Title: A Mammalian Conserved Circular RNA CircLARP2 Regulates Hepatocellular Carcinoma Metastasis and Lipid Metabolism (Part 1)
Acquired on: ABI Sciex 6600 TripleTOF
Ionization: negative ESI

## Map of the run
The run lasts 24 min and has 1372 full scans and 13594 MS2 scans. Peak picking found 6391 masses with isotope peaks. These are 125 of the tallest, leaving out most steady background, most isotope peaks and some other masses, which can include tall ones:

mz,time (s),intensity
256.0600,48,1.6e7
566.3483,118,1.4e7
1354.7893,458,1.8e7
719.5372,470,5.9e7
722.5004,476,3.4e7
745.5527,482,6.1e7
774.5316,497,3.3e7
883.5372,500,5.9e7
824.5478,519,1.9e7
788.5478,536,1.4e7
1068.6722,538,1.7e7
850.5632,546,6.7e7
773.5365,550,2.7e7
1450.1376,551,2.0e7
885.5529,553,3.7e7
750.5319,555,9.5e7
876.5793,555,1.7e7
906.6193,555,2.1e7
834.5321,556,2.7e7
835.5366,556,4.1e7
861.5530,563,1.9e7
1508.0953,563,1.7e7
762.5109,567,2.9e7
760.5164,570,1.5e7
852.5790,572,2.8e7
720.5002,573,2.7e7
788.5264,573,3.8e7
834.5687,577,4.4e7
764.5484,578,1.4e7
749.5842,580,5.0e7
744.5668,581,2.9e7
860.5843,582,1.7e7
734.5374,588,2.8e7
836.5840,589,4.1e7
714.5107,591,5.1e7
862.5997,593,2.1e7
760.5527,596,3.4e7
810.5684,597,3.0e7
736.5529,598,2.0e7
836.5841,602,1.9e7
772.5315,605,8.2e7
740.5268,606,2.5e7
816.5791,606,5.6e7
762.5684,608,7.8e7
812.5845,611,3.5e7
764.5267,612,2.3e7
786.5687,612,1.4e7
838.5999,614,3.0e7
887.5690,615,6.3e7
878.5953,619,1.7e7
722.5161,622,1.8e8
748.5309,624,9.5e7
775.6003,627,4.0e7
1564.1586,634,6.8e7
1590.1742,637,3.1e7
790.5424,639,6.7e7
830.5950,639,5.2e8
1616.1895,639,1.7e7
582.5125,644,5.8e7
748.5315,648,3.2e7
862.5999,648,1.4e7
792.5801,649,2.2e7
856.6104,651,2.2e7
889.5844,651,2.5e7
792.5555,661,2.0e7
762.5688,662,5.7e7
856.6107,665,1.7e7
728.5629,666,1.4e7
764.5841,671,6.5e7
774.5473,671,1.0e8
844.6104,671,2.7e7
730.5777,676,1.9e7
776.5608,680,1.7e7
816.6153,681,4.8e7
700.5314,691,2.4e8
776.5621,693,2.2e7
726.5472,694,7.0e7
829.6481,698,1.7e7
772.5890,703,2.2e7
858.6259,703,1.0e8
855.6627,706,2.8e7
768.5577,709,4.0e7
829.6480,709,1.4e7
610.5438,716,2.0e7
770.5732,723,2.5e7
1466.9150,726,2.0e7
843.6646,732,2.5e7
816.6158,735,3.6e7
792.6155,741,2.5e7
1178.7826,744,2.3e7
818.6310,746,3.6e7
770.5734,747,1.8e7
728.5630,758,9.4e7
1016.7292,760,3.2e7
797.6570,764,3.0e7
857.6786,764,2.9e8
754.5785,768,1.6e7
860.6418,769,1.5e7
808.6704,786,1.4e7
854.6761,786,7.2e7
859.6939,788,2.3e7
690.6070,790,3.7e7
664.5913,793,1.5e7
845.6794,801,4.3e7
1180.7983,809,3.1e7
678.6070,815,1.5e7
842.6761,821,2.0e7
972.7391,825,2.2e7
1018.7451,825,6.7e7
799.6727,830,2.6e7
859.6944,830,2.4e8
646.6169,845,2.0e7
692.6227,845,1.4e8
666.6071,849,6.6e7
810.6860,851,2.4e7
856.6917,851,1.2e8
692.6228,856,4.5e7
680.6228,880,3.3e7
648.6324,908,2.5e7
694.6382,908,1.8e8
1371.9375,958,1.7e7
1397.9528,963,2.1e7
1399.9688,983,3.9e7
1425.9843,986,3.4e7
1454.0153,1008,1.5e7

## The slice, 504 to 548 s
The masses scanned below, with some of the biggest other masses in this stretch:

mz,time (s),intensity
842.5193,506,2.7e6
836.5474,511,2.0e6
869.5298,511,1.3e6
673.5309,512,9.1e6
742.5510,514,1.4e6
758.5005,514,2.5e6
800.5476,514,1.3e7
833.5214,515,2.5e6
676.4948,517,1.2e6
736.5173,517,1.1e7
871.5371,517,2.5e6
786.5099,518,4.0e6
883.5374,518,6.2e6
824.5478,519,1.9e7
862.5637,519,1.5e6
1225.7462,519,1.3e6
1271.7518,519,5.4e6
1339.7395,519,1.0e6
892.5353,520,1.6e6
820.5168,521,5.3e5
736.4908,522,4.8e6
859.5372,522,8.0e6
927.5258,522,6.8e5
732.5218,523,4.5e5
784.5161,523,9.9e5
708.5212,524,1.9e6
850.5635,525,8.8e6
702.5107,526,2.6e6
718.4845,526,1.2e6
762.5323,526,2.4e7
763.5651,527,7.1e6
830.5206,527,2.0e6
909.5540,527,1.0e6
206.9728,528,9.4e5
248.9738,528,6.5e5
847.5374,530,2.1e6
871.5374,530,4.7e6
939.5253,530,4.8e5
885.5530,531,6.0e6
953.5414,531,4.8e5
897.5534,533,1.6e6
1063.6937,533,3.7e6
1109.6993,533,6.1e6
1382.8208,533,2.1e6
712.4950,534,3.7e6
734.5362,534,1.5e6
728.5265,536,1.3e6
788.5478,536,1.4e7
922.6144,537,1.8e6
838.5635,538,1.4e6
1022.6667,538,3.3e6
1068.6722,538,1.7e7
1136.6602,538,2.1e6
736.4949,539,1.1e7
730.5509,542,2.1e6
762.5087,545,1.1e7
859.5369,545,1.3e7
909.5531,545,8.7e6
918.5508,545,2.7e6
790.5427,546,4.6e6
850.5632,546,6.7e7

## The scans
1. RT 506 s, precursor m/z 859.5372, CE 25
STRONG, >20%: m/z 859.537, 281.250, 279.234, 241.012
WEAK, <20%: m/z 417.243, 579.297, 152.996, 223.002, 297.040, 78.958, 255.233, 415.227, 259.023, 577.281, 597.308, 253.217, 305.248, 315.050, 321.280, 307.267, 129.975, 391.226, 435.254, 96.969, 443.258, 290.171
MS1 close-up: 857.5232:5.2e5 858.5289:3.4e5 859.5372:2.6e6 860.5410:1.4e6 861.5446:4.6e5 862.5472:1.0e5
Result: Fragments are those of a phosphatidylinositol. Mass fits PI 18:1_18:2, C45H81O13P, as [M-H]-.
Peak assignments: 152.996 = C3H6O5P-; 223.002 = C6H8O7P-; 241.012 = C6H10O8P-; 253.217 = C16H29O2-; 255.233 = C16H31O2-; 259.023 = C6H12O9P-; 279.234 = C18H31O2-; 281.250 = C18H33O2-; 297.040 = C9H14O9P-; 315.050 = C9H16O10P-; 415.227 = C21H36O6P-; 417.243 = C21H38O6P-; 577.281 = C27H46O11P-; 579.297 = C27H48O11P-; 597.308 = C27H50O12P-; 859.537 = C45H80O13P- (precursor)

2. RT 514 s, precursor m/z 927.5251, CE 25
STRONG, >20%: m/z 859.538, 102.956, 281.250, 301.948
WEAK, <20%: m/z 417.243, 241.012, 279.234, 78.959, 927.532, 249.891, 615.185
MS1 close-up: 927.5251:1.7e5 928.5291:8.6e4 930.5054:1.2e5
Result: Elutes with scan 1, and together they fit one molecule, C45H81O13P, as [M-H]- there and [M-H+HCOONa]- here. A weak lead: PI 36:3, C45H81O13P, [M-H+HCOONa]-. This ion alone may not settle the call. (p = 0.55).
Peak assignments: 78.959 = O3P-; 279.234 = C18H31O2-; 281.250 = C18H33O2-; 615.185 = C25H37NaO14P-; 859.538 = C45H80O13P- (CHNaO2 lost); 927.532 = C46H81NaO15P- (precursor)

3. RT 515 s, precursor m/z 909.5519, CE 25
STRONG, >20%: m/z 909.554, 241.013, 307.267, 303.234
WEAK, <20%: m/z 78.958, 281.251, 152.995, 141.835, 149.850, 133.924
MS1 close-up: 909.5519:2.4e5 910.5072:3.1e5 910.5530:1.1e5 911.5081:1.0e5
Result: Ion formula C49H82O13P-; adduct and structure open. A better scan would help confirm this.

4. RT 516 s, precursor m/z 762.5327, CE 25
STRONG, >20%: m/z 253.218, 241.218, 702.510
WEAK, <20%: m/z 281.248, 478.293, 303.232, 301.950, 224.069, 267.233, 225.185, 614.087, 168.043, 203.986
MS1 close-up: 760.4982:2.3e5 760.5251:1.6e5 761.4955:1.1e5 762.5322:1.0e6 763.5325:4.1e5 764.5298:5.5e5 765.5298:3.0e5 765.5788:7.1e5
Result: The fragments point to phosphatidylcholine: PC 15:0_16:1, C39H76NO8P, [M+HCOO]-.
Peak assignments: 241.218 = C15H29O2-; 253.218 = C16H29O2-; 702.510 = C38H73NO8P- (C2H4O2 lost)

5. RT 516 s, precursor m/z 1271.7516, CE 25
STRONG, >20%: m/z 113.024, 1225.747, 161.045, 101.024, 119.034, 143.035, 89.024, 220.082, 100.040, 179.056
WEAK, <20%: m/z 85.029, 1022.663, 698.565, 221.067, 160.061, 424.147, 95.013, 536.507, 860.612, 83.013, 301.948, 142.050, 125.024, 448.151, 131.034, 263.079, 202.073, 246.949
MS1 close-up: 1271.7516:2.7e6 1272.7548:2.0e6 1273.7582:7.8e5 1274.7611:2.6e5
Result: Ion formula C61H111N2O25-; adduct and structure open.

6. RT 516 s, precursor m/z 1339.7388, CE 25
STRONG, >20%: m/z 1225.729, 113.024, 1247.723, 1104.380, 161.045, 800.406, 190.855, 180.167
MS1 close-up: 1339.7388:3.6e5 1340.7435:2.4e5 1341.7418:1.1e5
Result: Elutes with scan 5, and the two masses fit one molecule, C60H110N2O23, as [M+HCOO]- there and [M+HCOO+HCOONa]- here. The ion is then C62H112N2NaO27-.

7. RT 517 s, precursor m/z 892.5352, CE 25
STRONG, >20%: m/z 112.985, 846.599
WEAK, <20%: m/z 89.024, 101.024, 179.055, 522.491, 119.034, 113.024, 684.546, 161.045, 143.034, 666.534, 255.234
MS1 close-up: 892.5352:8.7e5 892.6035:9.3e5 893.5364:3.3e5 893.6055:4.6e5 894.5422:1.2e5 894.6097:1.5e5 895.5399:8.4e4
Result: Ion formula C46H80NNaO12P-; adduct and structure open. This ion alone may not settle the call. The spectrum may be mixed.

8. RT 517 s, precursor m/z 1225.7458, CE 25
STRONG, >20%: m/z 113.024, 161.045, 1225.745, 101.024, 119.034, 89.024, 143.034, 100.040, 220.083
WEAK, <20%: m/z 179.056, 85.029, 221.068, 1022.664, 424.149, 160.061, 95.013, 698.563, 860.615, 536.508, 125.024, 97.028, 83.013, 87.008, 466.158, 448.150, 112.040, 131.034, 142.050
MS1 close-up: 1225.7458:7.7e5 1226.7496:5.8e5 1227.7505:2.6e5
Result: Elutes with scan 5, and the two masses fit one molecule, C60H110N2O23, as [M+HCOO]- there and [M-H]- here. So this ion is probably C60H109N2O23-.

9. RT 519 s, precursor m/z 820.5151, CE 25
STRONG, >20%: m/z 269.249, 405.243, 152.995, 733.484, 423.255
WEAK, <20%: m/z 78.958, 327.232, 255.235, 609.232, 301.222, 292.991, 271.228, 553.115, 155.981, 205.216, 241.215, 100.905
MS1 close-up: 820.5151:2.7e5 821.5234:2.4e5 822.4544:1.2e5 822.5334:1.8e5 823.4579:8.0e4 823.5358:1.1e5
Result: Best ion formula, uncertain: C43H76NNaO10P-. This ion alone may not settle the call. (p = 0.50).
Peak assignments: 269.249 = C17H33O2-; 271.228 = C16H31O3-; 423.255 = C27H35O4-; 733.484 = C42H70O8P-

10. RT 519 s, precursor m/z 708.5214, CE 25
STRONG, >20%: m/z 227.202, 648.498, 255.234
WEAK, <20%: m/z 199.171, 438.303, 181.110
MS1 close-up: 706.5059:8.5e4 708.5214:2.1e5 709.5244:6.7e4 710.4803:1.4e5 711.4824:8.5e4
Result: A weak lead: PC O-28:0, C36H74NO7P, [M+HCOO]-. (p = 0.55).
Peak assignments: 199.171 = C12H23O2-; 227.202 = C14H27O2-; 255.234 = C16H31O2-; 648.498 = C35H71NO7P- (C2H4O2 lost)

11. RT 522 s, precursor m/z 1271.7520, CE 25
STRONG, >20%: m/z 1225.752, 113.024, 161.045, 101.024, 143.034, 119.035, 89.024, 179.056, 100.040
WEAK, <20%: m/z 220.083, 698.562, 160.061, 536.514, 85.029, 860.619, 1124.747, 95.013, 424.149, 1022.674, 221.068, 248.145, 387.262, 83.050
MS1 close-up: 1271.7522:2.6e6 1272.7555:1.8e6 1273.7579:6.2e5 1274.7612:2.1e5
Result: Ion formula C61H111N2O25-; adduct and structure open.

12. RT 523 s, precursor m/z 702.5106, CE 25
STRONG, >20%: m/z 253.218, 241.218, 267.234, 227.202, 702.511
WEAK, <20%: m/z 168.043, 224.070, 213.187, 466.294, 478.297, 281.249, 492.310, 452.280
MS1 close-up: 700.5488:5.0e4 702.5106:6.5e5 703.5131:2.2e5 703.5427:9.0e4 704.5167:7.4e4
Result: Elutes with scan 4, whose fragments include this mass, so it may be a piece broken off in the ion source. From this scan alone: Ion formula C38H73NO8P-; adduct and structure open. (p = 1.00).
Peak assignments: 168.043 = C4H11NO4P-; 227.202 = C14H27O2-; 241.218 = C15H29O2-; 253.218 = C16H29O2-; 267.234 = C17H31O2-; 702.511 = C38H73NO8P- (precursor)

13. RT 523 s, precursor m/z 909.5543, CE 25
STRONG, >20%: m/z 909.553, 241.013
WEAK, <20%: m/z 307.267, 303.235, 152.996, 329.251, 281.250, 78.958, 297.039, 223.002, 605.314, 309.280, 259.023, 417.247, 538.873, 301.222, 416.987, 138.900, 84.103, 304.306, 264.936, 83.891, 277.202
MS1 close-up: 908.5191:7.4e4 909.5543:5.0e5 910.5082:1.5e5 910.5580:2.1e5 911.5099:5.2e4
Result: Lipid: PI 18:1_22:5 (C49H83O13P, [M-H]-).
Peak assignments: 152.996 = C3H6O5P-; 223.002 = C6H8O7P-; 241.013 = C6H10O8P-; 259.023 = C6H12O9P-; 277.202 = C14H29O5-; 297.039 = C9H14O9P-; 309.280 = C20H37O2-; 416.987 = C14H10O13P-; 909.553 = C49H82O13P- (precursor)

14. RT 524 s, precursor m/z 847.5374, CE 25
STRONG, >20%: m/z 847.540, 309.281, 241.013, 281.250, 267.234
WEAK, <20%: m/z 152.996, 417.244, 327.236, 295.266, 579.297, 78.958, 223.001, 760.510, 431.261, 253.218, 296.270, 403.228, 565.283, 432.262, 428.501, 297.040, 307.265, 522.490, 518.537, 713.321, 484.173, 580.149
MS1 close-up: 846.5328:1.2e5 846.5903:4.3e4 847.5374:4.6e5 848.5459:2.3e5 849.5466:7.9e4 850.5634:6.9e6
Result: Lipid: PI 17:1_18:1 (C44H81O13P, [M-H]-).
Peak assignments: 152.996 = C3H6O5P-; 241.013 = C6H10O8P-; 253.218 = C16H29O2-; 267.234 = C17H31O2-; 281.250 = C18H33O2-; 295.266 = C19H35O2-; 307.265 = C20H35O2-; 309.281 = C20H37O2-; 403.228 = C20H36O6P-; 417.244 = C28H33O3-; 431.261 = C29H35O3-; 579.297 = C27H48O11P-; 847.540 = C44H80O13P- (precursor)

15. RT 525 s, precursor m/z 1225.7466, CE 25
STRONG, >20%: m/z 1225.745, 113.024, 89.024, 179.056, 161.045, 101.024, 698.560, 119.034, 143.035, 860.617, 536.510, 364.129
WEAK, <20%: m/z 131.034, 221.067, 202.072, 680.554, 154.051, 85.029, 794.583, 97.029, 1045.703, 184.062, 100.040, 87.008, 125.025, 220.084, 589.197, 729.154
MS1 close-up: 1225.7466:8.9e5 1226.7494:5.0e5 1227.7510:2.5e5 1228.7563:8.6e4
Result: Comes out with scan 5, and the two masses fit one molecule, C60H110N2O23, as [M+HCOO]- there and [M-H]- here. [M-H]- of C60H110N2O23; a weak lead is CCCCCCCCCCCCCC=CC(O)C(COC1OC(CO)C(OC2OC(CO)C(OC3OC(CO)C(O)C(O)C3NC(C)=O)C(OC3OC(CO)C(O)C(O)C3O)C2O)C(O)C1O)NC(=O)CCCCCCCCCCCCCCC or something close to it. (p = 0.52). Likely class: Sphingolipids.
Peak assignments: 87.008 = C3H3O3-; 97.029 = C5H5O2-; 100.040 = C4H6NO2-; 101.024 = C4H5O3-; 113.024 = C5H5O3-; 125.025 = C6H5O3-; 131.034 = C5H7O4-; 143.035 = C6H7O4-; 154.051 = C7H8NO3-; 161.045 = C6H9O5-; 179.056 = C6H11O6-; 184.062 = C8H10NO4-; 202.072 = C8H12NO5-; 220.084 = C8H14NO6-; 221.067 = C8H13O7-; 364.129 = C17H20N2O7-•; 794.583 = C45H80NO10-; 860.617 = C49H84N2O10-•; 1045.703 = C51H101N2O19-; 1225.745 = C60H109N2O23- (precursor)

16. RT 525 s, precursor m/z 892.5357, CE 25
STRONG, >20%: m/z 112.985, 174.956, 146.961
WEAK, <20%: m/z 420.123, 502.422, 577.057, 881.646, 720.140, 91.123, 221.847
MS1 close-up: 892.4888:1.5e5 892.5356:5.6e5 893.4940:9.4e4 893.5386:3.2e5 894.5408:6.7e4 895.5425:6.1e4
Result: Ion formula C46H80NNaO12P-; adduct and structure open. This ion alone may not settle the call.

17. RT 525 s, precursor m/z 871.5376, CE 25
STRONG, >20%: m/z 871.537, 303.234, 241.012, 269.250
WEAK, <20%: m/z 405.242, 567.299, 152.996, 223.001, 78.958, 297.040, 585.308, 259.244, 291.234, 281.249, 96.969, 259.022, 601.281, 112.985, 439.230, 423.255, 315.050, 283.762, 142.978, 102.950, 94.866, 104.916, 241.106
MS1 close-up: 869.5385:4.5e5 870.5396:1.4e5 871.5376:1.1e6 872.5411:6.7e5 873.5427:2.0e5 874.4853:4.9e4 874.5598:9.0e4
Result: PI 17:0_20:4, C46H81O13P, [M-H]-; phosphatidylinositol by its class-specific fragments.
Peak assignments: 152.996 = C3H6O5P-; 223.001 = C6H8O7P-; 241.012 = C6H10O8P-; 259.244 = C19H31-; 269.250 = C17H33O2-; 281.249 = C18H33O2-; 291.234 = C19H31O2-; 297.040 = C9H14O9P-; 303.234 = C20H31O2-; 315.050 = C9H16O10P-; 405.242 = C20H38O6P-; 423.255 = C27H35O4-; 439.230 = C30H31O3-; 585.308 = C26H50O12P-; 601.281 = C29H46O11P-; 871.537 = C46H80O13P- (precursor)

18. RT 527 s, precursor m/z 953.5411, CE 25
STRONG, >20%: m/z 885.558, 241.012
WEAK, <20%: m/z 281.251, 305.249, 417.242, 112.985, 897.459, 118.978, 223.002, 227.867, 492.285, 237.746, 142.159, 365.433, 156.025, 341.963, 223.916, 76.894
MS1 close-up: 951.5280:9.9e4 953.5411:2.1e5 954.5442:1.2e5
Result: Appears at about the same time as scan 17, and together they fit one molecule, C46H81O13P, as [M-H]- there and [M-H+CH3COONa]- here. So this ion is probably C48H83NaO15P-.

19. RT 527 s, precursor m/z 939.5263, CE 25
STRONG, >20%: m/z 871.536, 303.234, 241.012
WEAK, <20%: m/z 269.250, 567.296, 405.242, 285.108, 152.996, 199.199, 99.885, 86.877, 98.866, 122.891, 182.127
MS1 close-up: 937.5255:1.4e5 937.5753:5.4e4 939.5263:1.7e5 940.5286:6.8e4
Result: Elutes with scan 17, and the two masses fit one molecule, C46H81O13P, as [M-H]- there and [M-H+HCOONa]- here. A weak lead: PI 37:4, C46H81O13P, [M-H+HCOONa]-. This ion alone may not settle the call. (p = 0.66).
Peak assignments: 269.250 = C17H33O2-; 303.234 = C20H31O2-

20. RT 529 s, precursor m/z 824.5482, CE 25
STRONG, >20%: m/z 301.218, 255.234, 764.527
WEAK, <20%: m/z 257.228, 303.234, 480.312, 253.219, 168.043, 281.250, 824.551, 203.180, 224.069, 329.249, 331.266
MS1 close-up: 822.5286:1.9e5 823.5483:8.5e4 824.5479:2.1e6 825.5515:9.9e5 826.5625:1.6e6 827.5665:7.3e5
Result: The fragments point to phosphatidylcholine: PC 16:0_20:5, C44H78NO8P, [M+HCOO]-.
Peak assignments: 168.043 = C4H11NO4P-; 253.219 = C16H29O2-; 255.234 = C16H31O2-; 257.228 = C19H29-; 301.218 = C20H29O2-; 303.234 = C20H31O2-; 480.312 = C23H47NO7P-; 764.527 = C43H75NO8P- (C2H4O2 lost); 824.551 = C45H79NO10P- (precursor)

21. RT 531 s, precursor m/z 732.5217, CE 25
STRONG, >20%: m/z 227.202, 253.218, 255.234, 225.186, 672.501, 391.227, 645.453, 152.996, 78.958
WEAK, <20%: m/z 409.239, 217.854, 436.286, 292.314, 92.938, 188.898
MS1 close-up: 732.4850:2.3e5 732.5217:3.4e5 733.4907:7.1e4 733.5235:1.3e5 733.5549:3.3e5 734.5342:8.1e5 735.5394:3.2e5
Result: Best ion formula, uncertain: C39H75NO9P-. (p = 0.51).
Peak assignments: 152.996 = C3H6O5P-; 225.186 = C14H25O2-; 227.202 = C14H27O2-; 253.218 = C16H29O2-; 255.234 = C16H31O2-; 391.227 = C19H36O6P-; 645.453 = C35H66O8P- (C4H9NO lost); 672.501 = C37H71NO7P- (C2H4O2 lost)

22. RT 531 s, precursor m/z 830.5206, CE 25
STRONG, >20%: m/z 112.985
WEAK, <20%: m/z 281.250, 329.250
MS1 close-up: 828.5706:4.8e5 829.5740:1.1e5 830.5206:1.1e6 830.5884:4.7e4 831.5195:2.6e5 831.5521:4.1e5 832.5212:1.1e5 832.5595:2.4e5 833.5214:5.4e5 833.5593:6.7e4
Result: This mass peaks at the same time as that of scan 4, and the two masses fit one molecule, C39H76NO8P, as [M+HCOO]- there and [M+HCOO+HCOONa]- here. Going by this scan only: Best ion formula, uncertain: C43H77NO12P-. This ion alone may not settle the call. Much of the strong signal is not assigned to this ion.

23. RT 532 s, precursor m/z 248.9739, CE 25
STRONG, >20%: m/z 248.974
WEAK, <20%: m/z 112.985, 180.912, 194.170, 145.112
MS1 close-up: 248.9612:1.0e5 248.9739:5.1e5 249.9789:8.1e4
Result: Likely inorganic or metal-containing ion. (p = 0.65)

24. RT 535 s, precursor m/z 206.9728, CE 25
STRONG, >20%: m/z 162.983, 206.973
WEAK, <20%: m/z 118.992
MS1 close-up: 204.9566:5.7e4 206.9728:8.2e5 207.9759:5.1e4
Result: Likely inorganic or metal-containing ion. (p = 0.80)

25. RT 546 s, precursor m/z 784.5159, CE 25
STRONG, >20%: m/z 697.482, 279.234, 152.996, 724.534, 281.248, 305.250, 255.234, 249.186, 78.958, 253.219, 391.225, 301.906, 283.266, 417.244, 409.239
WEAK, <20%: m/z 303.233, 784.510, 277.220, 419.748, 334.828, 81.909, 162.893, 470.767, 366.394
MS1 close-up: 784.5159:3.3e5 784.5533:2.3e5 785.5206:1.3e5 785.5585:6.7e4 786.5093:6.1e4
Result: phosphatidylserine; PS 36:3; C42H76NO10P; [M-H]-.
Peak assignments: 152.996 = C3H6O5P-; 249.186 = C16H25O2-; 253.219 = C16H29O2-; 255.234 = C16H31O2-; 279.234 = C18H31O2-; 305.250 = C20H33O2-; 409.239 = C26H33O4-; 417.244 = C28H33O3-; 697.482 = C39H70O8P- (C3H5NO2 lost); 784.510 = C42H75NO10P- (precursor)

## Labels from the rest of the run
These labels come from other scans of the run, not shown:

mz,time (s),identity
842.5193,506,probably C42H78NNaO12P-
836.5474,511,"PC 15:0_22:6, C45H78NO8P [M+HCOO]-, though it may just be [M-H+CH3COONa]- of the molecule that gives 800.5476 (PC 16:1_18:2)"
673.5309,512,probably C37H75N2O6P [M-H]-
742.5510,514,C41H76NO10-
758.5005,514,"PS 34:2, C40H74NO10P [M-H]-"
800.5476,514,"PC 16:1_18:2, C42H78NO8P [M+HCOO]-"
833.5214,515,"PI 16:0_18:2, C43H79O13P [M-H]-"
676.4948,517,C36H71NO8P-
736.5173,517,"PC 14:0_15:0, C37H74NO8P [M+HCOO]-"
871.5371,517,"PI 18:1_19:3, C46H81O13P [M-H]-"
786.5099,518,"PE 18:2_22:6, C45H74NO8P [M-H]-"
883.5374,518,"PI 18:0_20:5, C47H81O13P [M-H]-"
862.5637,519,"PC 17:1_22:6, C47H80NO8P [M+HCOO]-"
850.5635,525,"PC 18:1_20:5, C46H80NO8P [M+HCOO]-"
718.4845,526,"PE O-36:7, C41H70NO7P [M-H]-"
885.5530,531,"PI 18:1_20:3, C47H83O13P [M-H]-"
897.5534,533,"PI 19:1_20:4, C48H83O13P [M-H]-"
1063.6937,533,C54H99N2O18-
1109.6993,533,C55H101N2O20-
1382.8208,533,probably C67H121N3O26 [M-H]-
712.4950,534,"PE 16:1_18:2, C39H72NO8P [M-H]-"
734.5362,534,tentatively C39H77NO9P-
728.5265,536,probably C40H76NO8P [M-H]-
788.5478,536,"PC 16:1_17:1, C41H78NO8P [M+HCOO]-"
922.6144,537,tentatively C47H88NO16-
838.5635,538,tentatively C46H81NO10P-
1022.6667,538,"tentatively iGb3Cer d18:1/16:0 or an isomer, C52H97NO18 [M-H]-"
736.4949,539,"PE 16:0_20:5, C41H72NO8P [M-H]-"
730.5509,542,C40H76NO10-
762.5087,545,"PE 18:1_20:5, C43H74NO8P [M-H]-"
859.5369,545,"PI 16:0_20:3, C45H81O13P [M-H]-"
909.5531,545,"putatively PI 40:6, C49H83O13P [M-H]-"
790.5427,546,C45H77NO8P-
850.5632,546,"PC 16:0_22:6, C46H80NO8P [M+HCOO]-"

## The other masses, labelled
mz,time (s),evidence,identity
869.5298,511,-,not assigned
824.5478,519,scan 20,"PC 16:0_20:5, C44H78NO8P [M+HCOO]-"
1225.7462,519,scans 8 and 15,"tentatively CCCCCCCCCCCCCC=CC(O)C(COC1OC(CO)C(OC2OC(CO)C(OC3OC(CO)C(O)C(O)C3NC(C)=O)C(OC3OC(CO)C(O)C(O)C3O)C2O)C(O)C1O)NC(=O)CCCCCCCCCCCCCCC or an isomer, C60H110N2O23 [M-H]-"
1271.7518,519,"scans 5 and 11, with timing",probably [M+HCOO]- of the molecule that gives 1225.7462 (C60H110N2O23)
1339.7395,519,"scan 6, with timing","tentatively C62H112N2NaO27-, though it may just be [M+CF3COO]- of the molecule that gives 1225.7462 (C60H110N2O23)"
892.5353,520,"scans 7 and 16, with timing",probably [M+HCOO+HCOONa]- of the molecule that gives 824.5478 (PC 16:0_20:5)
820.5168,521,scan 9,tentatively C43H76NNaO10P-
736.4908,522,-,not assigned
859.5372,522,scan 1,"PI 18:1_18:2, C45H81O13P [M-H]-"
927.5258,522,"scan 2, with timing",probably [M-H+HCOONa]- of the molecule that gives 859.5372 (PI 18:1_18:2)
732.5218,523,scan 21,tentatively C39H75NO9P-
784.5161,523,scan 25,"PS 36:3, C42H76NO10P [M-H]-"
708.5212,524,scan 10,"tentatively PC O-28:0, C36H74NO7P [M+HCOO]-"
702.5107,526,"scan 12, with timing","C38H73NO8P-, probably an in-source fragment of the molecule that gives 762.5323 (PC 15:0_16:1)"
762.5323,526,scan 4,"PC 15:0_16:1, C39H76NO8P [M+HCOO]-"
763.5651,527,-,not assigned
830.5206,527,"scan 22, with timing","tentatively C43H77NO12P- (the spectrum may be mixed), though it may just be [M+HCOO+HCOONa]- of the molecule that gives 762.5323 (PC 15:0_16:1)"
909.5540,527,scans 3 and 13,"PI 18:1_22:5, C49H83O13P [M-H]-"
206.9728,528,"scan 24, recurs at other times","probably an inorganic or metal-containing ion (perhaps background, or a peak's tail)"
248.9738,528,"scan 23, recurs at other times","probably an inorganic or metal-containing ion (perhaps background, or a peak's tail)"
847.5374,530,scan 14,"PI 17:1_18:1, C44H81O13P [M-H]-"
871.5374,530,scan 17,"PI 17:0_20:4, C46H81O13P [M-H]-"
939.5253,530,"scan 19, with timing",probably [M-H+HCOONa]- of the molecule that gives 871.5374 (PI 17:0_20:4)
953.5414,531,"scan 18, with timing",probably [M-H+CH3COONa]- of the molecule that gives 871.5374 (PI 17:0_20:4)
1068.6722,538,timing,probably [M+HCOO]- of the molecule that gives 1022.6667 (tentatively iGb3Cer d18:1/16:0 or an isomer)
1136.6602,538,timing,probably [M+CF3COO]- of the molecule that gives 1022.6667 (tentatively iGb3Cer d18:1/16:0 or an isomer)
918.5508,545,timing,probably [M+HCOO+HCOONa]- of the molecule that gives 850.5632 (PC 16:0_22:6)

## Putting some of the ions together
- At 519 s, 2 masses probably come from one molecule, PC 16:0_20:5 (C44H78NO8P): 824.5478 [M+HCOO]- and 892.5353 [M+HCOO+HCOONa]-.
- At 519 s, 2 masses probably come from one molecule, tentatively CCCCCCCCCCCCCC=CC(O)C(COC1OC(CO)C(OC2OC(CO)C(OC3OC(CO)C(O)C(O)C3NC(C)=O)C(OC3OC(CO)C(O)C(O)C3O)C2O)C(O)C1O)NC(=O)CCCCCCCCCCCCCCC or an isomer (C60H110N2O23): 1225.7462 [M-H]- and 1271.7518 [M+HCOO]-.
- At 522 s, 2 masses probably come from one molecule, PI 18:1_18:2 (C45H81O13P): 859.5372 [M-H]- and 927.5258 [M-H+HCOONa]-.
- At 526 s, 2 masses probably come from one molecule, PC 15:0_16:1 (C39H76NO8P): 762.5323 [M+HCOO]- and 702.5107 fragment.
- At 530 s, 3 masses probably come from one molecule, PI 17:0_20:4 (C46H81O13P): 871.5374 [M-H]-, 939.5253 [M-H+HCOONa]- and 953.5414 [M-H+CH3COONa]-.
- At 538 s, 3 masses probably come from one molecule, tentatively iGb3Cer d18:1/16:0 or an isomer (C52H97NO18): 1022.6667 [M-H]-, 1068.6722 [M+HCOO]- and 1136.6602 [M+CF3COO]-.
- At 546 s, 2 masses probably come from one molecule, PC 16:0_22:6 (C46H80NO8P): 850.5632 [M+HCOO]- and 918.5508 [M+HCOO+HCOONa]-.